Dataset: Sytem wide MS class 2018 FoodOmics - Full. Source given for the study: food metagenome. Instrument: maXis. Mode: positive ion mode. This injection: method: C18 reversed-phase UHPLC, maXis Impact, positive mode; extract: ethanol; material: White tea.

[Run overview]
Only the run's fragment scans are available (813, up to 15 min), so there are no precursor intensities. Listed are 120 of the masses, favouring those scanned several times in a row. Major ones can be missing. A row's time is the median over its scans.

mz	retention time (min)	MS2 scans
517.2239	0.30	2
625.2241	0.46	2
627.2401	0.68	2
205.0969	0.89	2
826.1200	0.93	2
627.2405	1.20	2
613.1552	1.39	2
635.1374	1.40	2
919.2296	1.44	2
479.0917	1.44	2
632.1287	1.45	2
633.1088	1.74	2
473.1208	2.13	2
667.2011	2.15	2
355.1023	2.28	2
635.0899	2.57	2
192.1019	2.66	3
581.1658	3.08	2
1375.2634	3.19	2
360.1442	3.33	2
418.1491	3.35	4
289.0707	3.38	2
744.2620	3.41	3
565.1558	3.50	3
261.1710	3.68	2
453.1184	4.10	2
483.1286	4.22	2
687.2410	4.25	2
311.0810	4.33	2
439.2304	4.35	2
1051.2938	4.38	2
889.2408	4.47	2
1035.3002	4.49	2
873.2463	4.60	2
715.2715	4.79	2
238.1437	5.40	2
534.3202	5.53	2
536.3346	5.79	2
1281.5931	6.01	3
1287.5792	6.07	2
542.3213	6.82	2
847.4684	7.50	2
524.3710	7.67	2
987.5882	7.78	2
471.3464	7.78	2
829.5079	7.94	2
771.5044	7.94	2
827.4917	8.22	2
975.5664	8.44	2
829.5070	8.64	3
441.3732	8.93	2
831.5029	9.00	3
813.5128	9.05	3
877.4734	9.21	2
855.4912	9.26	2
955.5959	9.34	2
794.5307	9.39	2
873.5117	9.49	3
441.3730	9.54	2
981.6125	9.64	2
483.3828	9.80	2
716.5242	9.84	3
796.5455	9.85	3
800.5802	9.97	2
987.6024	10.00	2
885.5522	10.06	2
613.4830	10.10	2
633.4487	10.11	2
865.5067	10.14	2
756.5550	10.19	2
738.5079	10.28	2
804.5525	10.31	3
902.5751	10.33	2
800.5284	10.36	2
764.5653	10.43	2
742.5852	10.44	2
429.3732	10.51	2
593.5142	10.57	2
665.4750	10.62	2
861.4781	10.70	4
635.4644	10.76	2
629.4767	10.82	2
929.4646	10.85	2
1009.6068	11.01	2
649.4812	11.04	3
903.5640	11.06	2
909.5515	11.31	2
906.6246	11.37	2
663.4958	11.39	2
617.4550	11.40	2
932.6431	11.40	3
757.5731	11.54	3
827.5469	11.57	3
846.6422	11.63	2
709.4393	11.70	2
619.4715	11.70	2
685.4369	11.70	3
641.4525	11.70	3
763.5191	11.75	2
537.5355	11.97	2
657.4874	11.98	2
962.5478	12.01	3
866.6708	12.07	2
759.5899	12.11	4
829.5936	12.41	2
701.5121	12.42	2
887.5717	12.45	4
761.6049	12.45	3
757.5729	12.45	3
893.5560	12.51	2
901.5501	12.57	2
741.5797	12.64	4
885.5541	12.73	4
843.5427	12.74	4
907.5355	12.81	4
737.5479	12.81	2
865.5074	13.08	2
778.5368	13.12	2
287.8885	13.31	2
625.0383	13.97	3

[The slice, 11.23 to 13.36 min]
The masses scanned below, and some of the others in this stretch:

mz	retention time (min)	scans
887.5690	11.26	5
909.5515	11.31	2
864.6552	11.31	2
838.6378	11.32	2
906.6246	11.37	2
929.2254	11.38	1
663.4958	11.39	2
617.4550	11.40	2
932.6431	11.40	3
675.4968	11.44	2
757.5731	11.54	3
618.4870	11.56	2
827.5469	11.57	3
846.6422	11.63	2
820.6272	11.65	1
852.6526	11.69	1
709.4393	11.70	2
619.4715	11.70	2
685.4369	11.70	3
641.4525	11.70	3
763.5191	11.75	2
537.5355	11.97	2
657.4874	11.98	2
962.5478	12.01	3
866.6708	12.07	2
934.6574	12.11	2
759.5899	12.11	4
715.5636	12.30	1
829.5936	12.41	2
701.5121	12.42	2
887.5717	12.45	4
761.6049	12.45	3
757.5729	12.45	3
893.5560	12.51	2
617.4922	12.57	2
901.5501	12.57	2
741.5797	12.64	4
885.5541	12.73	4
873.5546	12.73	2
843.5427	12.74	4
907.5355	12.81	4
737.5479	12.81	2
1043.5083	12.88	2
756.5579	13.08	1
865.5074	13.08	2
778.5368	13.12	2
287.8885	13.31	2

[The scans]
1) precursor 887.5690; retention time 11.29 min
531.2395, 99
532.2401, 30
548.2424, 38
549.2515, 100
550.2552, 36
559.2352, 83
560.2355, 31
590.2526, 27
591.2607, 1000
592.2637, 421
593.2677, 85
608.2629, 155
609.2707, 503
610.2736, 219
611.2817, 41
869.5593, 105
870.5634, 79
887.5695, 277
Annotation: Mass differences fit H2O to 869.5593. Tentative composition C55H75N4O6+. This spectrum alone may not be enough to confirm it.
Candidates for C55H74N4O6 [M+H]+, with the chance of each: Bacteriochlorophyll B, CC=C1c2cc3[nH]c4c(c3C)C(=O)C(C(=O)OC)c4c3nc(cc4[nH]c(cc(n2)C1C)c(C(C)=O)c4C)C(C)C3CCC(=O)OCC=C(C)CCCC(C)CCCC(C)CCCC(C)C, p=0.10; C=Cc1c2[nH]c(c1C)C=C1NC(=C3c4[nH]c(c(C)c4C(=O)C3C(=O)OC)C=c3[nH]c(c(C=O)c3CC)=C2)C(CCC(=O)OCC=C(C)CCCC(C)CCCC(C)CCCC(C)C)C1C, p=0.03; other, p=0.87

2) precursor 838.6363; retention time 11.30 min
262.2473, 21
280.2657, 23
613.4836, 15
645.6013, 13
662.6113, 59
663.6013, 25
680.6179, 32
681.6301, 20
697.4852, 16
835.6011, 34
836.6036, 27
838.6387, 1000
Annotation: Composition C46H89NNaO10+; not identified further. Another ion of the same compound would help confirm this.

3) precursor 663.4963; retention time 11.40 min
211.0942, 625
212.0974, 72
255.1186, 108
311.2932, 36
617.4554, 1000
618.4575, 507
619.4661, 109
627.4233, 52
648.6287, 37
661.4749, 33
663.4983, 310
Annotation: Mass differences fit C2H6O to 617.4554. Ranked ion formulas (unconfirmed): C41H68NaO5+ 0.11.

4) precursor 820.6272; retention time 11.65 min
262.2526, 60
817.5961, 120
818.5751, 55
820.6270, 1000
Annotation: Tentative composition C46H87NNaO9+. A better scan would help confirm this.

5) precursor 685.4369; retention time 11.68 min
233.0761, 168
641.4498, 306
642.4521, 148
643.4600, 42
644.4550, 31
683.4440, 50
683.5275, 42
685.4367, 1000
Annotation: Tentative composition C42H63NaO4P+. Another ion of the same compound would help confirm this.

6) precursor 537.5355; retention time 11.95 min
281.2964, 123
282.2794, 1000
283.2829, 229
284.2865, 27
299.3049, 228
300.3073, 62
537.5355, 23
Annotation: Tentatively N-[2-(hexadecanoylamino)ethyl]hexadecanamide, CCCCCCCCCCCCCCCC(=O)NCCNC(=O)CCCCCCCCCCCCCCC or a related isomer (C34H68N2O2, [M+H]+). Class: Fatty Acyls.

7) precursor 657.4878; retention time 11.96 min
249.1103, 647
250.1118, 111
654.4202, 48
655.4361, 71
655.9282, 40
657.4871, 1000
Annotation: Tentative composition C39H68NaO6+.

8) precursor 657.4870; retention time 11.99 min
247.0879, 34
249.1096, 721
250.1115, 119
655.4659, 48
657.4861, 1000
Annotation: Tentative composition C39H68NaO6+.

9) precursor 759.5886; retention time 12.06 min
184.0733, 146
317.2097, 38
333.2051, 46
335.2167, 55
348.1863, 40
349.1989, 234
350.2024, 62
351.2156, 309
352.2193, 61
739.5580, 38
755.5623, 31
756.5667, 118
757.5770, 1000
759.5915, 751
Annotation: Ranked ion formulas (unconfirmed): C43H84O8P+ 0.72. The first would be C43H83O8P as [M+H]+.

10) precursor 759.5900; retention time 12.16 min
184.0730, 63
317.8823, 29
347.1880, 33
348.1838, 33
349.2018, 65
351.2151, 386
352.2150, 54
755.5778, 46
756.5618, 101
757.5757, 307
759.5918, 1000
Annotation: Ranked ion formulas (unconfirmed): C43H84O8P+ 0.70. The first would be C43H83O8P as [M+H]+.

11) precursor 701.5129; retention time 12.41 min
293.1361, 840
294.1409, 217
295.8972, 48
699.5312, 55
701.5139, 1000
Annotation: Tentative composition C39H74O8P+. Another ion of the same compound would help confirm this.

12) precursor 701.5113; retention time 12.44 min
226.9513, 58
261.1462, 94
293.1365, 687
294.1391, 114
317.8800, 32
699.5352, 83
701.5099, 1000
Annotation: Ion C39H74O8P+, likely [M+H]+ of C39H73O8P; structure open. Another ion of the same compound would help confirm this.

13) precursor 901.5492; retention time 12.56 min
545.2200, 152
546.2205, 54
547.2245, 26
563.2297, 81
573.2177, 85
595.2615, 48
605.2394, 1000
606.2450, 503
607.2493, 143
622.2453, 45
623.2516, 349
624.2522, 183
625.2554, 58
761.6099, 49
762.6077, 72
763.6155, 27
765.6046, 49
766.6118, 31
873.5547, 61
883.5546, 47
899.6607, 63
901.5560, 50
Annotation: Tentatively C=Cc1c(C)c2cc3nc(c4c5[nH]c(cc6nc(cc1[nH]2)C(C=O)=C6CC)c(C)c5C(=O)C4(O)C(=O)OC)C(CCC(=O)OCC=C(C)CCCC(C)CCCC(C)CCCC(C)C)C3C or a related isomer (C55H72N4O7, [M+H]+). Class: Tetrapyrroles and derivatives.

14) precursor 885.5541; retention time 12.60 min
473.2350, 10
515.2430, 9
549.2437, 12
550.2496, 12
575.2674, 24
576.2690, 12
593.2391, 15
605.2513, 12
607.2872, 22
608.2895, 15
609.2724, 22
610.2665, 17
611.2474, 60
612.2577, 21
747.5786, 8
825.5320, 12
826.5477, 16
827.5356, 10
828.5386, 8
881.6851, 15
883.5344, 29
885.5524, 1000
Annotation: Mass differences fit C2H4O2 to 825.5320. Ion C55H73N4O6+, likely [M+H]+ of C55H72N4O6; structure open. A better scan would help confirm this.

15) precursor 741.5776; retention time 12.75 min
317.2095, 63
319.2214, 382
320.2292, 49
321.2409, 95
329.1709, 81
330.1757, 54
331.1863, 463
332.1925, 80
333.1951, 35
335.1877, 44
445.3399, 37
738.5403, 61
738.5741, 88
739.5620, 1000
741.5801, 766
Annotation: Ranked ion formulas (unconfirmed): C45H77N2O6+ 0.15.

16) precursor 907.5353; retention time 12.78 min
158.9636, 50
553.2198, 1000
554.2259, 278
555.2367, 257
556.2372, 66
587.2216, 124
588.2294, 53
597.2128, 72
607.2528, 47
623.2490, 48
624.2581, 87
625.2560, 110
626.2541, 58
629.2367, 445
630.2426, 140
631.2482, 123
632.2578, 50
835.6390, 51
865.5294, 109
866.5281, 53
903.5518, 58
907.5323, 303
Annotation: Fragment formulas: 865.5294 C55H69N4O5+, 631.2482 C35H36N4NaO6+, 597.2128 C34H30N4NaO5+. Tentative composition C55H72N4NaO6+. Class: Tetrapyrroles and derivatives.
Candidates for C55H72N4O6 [M+Na]+, with the chance of each: Pheophytin-b, C=Cc1c(C)c2cc3nc(c4c5[nH]c(cc6nc(cc1[nH]2)C(C=O)=C6CC)c(C)c5C(=O)C4C(=O)OC)C(CCC(=O)OCC=C(C)CCCC(C)CCCC(C)CCCC(C)C)C3C, p=0.23; C=CC1=C(C)C2=NC1=CC1=NC(=CC3=NC4=C(C5=NC(=C2)C(C)C5CC(O)C(=O)OCC=C(C)CCCC(C)CCCC(C)CCCC(C)C)C(C(=O)OC)C(=O)C4=C3C)C(CC)=C1C, p=0.04; other, p=0.73

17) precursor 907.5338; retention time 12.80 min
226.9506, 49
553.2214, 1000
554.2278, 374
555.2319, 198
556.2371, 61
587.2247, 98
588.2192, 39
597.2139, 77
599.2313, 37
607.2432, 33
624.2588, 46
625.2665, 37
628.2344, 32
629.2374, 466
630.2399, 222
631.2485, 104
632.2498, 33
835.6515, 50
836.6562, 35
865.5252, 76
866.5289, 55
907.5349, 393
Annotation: Tentative composition C55H72N4NaO6+.
Candidates for C55H72N4O6 [M+Na]+, with the chance of each: Pheophytin-b, C=Cc1c(C)c2cc3nc(c4c5[nH]c(cc6nc(cc1[nH]2)C(C=O)=C6CC)c(C)c5C(=O)C4C(=O)OC)C(CCC(=O)OCC=C(C)CCCC(C)CCCC(C)CCCC(C)C)C3C, p=0.12; other, p=0.88

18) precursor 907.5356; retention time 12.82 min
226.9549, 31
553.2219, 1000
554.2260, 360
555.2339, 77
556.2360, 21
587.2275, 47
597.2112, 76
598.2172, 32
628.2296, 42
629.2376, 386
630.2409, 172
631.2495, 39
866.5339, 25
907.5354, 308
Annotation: Tentative composition C55H72N4NaO6+.
Candidates for C55H72N4O6 [M+Na]+, with the chance of each: Pheophytin-b, C=Cc1c(C)c2cc3nc(c4c5[nH]c(cc6nc(cc1[nH]2)C(C=O)=C6CC)c(C)c5C(=O)C4C(=O)OC)C(CCC(=O)OCC=C(C)CCCC(C)CCCC(C)CCCC(C)C)C3C, p=0.13; other, p=0.87

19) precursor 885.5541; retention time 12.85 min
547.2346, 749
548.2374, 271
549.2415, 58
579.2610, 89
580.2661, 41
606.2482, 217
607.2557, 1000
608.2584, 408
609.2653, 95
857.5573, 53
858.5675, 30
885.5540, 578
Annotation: Ion C55H73N4O6+, likely [M+H]+ of C55H72N4O6; structure open. Class: Tetrapyrroles and derivatives.

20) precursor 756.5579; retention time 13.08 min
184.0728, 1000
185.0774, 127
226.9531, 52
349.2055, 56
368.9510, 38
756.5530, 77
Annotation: [M+H]+ of PC 34:3, C42H78NO8P (rule-based lipid annotation).

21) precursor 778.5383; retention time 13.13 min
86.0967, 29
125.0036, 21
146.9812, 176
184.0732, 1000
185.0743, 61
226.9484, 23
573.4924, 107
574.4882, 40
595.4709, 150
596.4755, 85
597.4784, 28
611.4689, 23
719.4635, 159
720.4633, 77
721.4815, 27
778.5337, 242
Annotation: Elutes with scan 20, and together they fit one molecule, C42H78NO8P, as [M+H]+ there and [M+Na]+ here. Going by this scan only: Peaks explained: 719.4635 C41H68O8P+, 184.0732 C5H15NO4P+. Lipid PC 36:6 (C44H76NO8P, [M+H]+); chains and positions are not fixed.

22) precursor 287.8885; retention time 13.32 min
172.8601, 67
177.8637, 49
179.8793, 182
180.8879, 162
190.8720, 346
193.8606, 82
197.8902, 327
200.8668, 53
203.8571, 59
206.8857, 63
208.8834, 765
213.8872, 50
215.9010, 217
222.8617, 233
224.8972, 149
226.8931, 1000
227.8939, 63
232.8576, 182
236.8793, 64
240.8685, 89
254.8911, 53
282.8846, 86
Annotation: Reads as inorganic or metal-containing ion.

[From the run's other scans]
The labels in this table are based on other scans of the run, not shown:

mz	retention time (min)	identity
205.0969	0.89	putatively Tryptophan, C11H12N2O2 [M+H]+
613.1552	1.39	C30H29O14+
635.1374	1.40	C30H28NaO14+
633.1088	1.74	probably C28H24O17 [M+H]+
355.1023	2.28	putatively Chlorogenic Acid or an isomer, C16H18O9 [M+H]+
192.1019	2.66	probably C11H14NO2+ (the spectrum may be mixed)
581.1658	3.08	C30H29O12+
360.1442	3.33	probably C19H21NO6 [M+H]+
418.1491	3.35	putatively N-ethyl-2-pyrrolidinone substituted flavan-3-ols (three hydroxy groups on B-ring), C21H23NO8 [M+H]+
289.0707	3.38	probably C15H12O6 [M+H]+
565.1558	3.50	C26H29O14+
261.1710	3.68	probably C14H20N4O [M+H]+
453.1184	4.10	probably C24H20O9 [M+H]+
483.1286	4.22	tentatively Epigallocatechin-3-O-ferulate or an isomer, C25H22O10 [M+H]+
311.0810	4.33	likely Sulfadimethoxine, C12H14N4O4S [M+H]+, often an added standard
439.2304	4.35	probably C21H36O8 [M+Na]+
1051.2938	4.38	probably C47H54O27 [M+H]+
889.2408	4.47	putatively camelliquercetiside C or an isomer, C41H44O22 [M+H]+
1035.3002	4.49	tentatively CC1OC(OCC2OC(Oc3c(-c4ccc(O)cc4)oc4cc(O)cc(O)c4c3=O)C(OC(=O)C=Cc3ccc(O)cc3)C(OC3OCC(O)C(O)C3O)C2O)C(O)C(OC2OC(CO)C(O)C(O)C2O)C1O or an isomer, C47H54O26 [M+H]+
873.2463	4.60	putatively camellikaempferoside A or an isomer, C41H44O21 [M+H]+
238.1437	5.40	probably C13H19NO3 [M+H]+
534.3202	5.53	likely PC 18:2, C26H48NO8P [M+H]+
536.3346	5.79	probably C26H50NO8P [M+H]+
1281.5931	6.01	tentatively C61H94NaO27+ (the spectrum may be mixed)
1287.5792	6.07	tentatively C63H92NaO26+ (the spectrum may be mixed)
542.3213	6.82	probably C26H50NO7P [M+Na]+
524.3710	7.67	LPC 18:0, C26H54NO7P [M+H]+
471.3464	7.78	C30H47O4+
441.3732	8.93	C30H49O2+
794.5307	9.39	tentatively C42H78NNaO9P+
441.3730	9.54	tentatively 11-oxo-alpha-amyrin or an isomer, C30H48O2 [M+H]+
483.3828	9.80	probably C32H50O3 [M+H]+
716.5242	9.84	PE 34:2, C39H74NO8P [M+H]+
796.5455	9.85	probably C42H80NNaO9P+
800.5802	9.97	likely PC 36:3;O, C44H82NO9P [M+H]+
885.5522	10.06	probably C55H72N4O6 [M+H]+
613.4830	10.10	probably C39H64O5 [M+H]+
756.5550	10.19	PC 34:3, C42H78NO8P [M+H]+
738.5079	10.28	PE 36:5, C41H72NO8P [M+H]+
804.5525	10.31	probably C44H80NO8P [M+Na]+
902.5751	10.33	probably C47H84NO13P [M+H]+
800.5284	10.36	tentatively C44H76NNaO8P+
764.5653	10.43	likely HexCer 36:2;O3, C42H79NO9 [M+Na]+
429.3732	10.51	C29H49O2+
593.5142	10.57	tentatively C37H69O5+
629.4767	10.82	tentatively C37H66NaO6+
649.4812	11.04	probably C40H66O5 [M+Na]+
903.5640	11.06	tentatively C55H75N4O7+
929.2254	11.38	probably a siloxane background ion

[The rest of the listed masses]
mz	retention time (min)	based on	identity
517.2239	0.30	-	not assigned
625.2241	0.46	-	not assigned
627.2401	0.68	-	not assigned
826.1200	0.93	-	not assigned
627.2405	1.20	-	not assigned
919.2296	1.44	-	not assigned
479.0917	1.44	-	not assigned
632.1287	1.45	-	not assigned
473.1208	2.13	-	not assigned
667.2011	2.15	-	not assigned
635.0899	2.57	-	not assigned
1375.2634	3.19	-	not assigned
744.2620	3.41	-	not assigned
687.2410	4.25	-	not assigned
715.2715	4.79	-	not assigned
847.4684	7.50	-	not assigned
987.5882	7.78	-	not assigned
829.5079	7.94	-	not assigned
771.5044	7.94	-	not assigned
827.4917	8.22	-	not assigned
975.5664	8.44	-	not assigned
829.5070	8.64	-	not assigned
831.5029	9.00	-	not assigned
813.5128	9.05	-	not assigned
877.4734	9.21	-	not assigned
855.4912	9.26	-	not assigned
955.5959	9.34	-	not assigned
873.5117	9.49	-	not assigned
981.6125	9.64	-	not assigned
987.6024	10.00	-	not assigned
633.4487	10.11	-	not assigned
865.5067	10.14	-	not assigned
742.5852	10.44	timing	probably [M+H]+ of the molecule that gives 764.5653 (likely HexCer 36:2;O3)
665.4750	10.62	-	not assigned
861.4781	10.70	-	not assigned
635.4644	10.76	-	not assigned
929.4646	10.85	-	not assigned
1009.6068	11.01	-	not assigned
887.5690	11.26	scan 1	tentatively C55H75N4O6+
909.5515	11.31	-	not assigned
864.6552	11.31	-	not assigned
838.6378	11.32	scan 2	probably C46H89NNaO10+
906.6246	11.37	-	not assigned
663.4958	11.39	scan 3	not assigned
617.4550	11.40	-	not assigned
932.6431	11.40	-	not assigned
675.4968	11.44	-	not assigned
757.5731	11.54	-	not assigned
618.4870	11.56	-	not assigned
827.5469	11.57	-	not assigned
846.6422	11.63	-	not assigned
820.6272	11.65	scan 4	tentatively C46H87NNaO9+
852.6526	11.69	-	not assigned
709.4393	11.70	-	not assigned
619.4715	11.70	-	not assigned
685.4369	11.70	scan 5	tentatively C42H63NaO4P+
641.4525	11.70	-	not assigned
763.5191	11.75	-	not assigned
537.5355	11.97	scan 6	tentatively N-[2-(hexadecanoylamino)ethyl]hexadecanamide or an isomer, C34H68N2O2 [M+H]+, usually a lab contaminant
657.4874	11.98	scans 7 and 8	perhaps an isotope peak of C39H68NaO6+
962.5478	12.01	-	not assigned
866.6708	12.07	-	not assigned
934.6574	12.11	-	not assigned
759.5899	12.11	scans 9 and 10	not assigned
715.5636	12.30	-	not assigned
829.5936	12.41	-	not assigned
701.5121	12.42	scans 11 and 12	probably C39H73O8P [M+H]+
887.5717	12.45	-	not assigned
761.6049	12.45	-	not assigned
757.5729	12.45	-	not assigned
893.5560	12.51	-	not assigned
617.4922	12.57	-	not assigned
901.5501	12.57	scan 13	tentatively C=Cc1c(C)c2cc3nc(c4c5[nH]c(cc6nc(cc1[nH]2)C(C=O)=C6CC)c(C)c5C(=O)C4(O)C(=O)OC)C(CCC(=O)OCC=C(C)CCCC(C)CCCC(C)CCCC(C)C)C3C or an isomer, C55H72N4O7 [M+H]+
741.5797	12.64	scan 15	not assigned
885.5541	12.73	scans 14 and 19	probably C55H72N4O6 [M+H]+
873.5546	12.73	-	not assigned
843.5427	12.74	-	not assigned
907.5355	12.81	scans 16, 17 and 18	tentatively C55H72N4NaO6+
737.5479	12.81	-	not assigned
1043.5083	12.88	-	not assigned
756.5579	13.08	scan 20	PC 34:3, C42H78NO8P [M+H]+
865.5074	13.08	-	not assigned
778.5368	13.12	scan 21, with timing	PC 36:6, C44H76NO8P [M+H]+, though it may just be [M+Na]+ of the molecule that gives 756.5579 (PC 34:3)
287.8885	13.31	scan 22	probably an inorganic or metal-containing ion
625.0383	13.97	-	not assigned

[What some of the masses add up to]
- At 10.43 min, 2 masses probably come from one molecule, likely HexCer 36:2;O3 (C42H79NO9): 764.5653 [M+Na]+ and 742.5852 [M+H]+.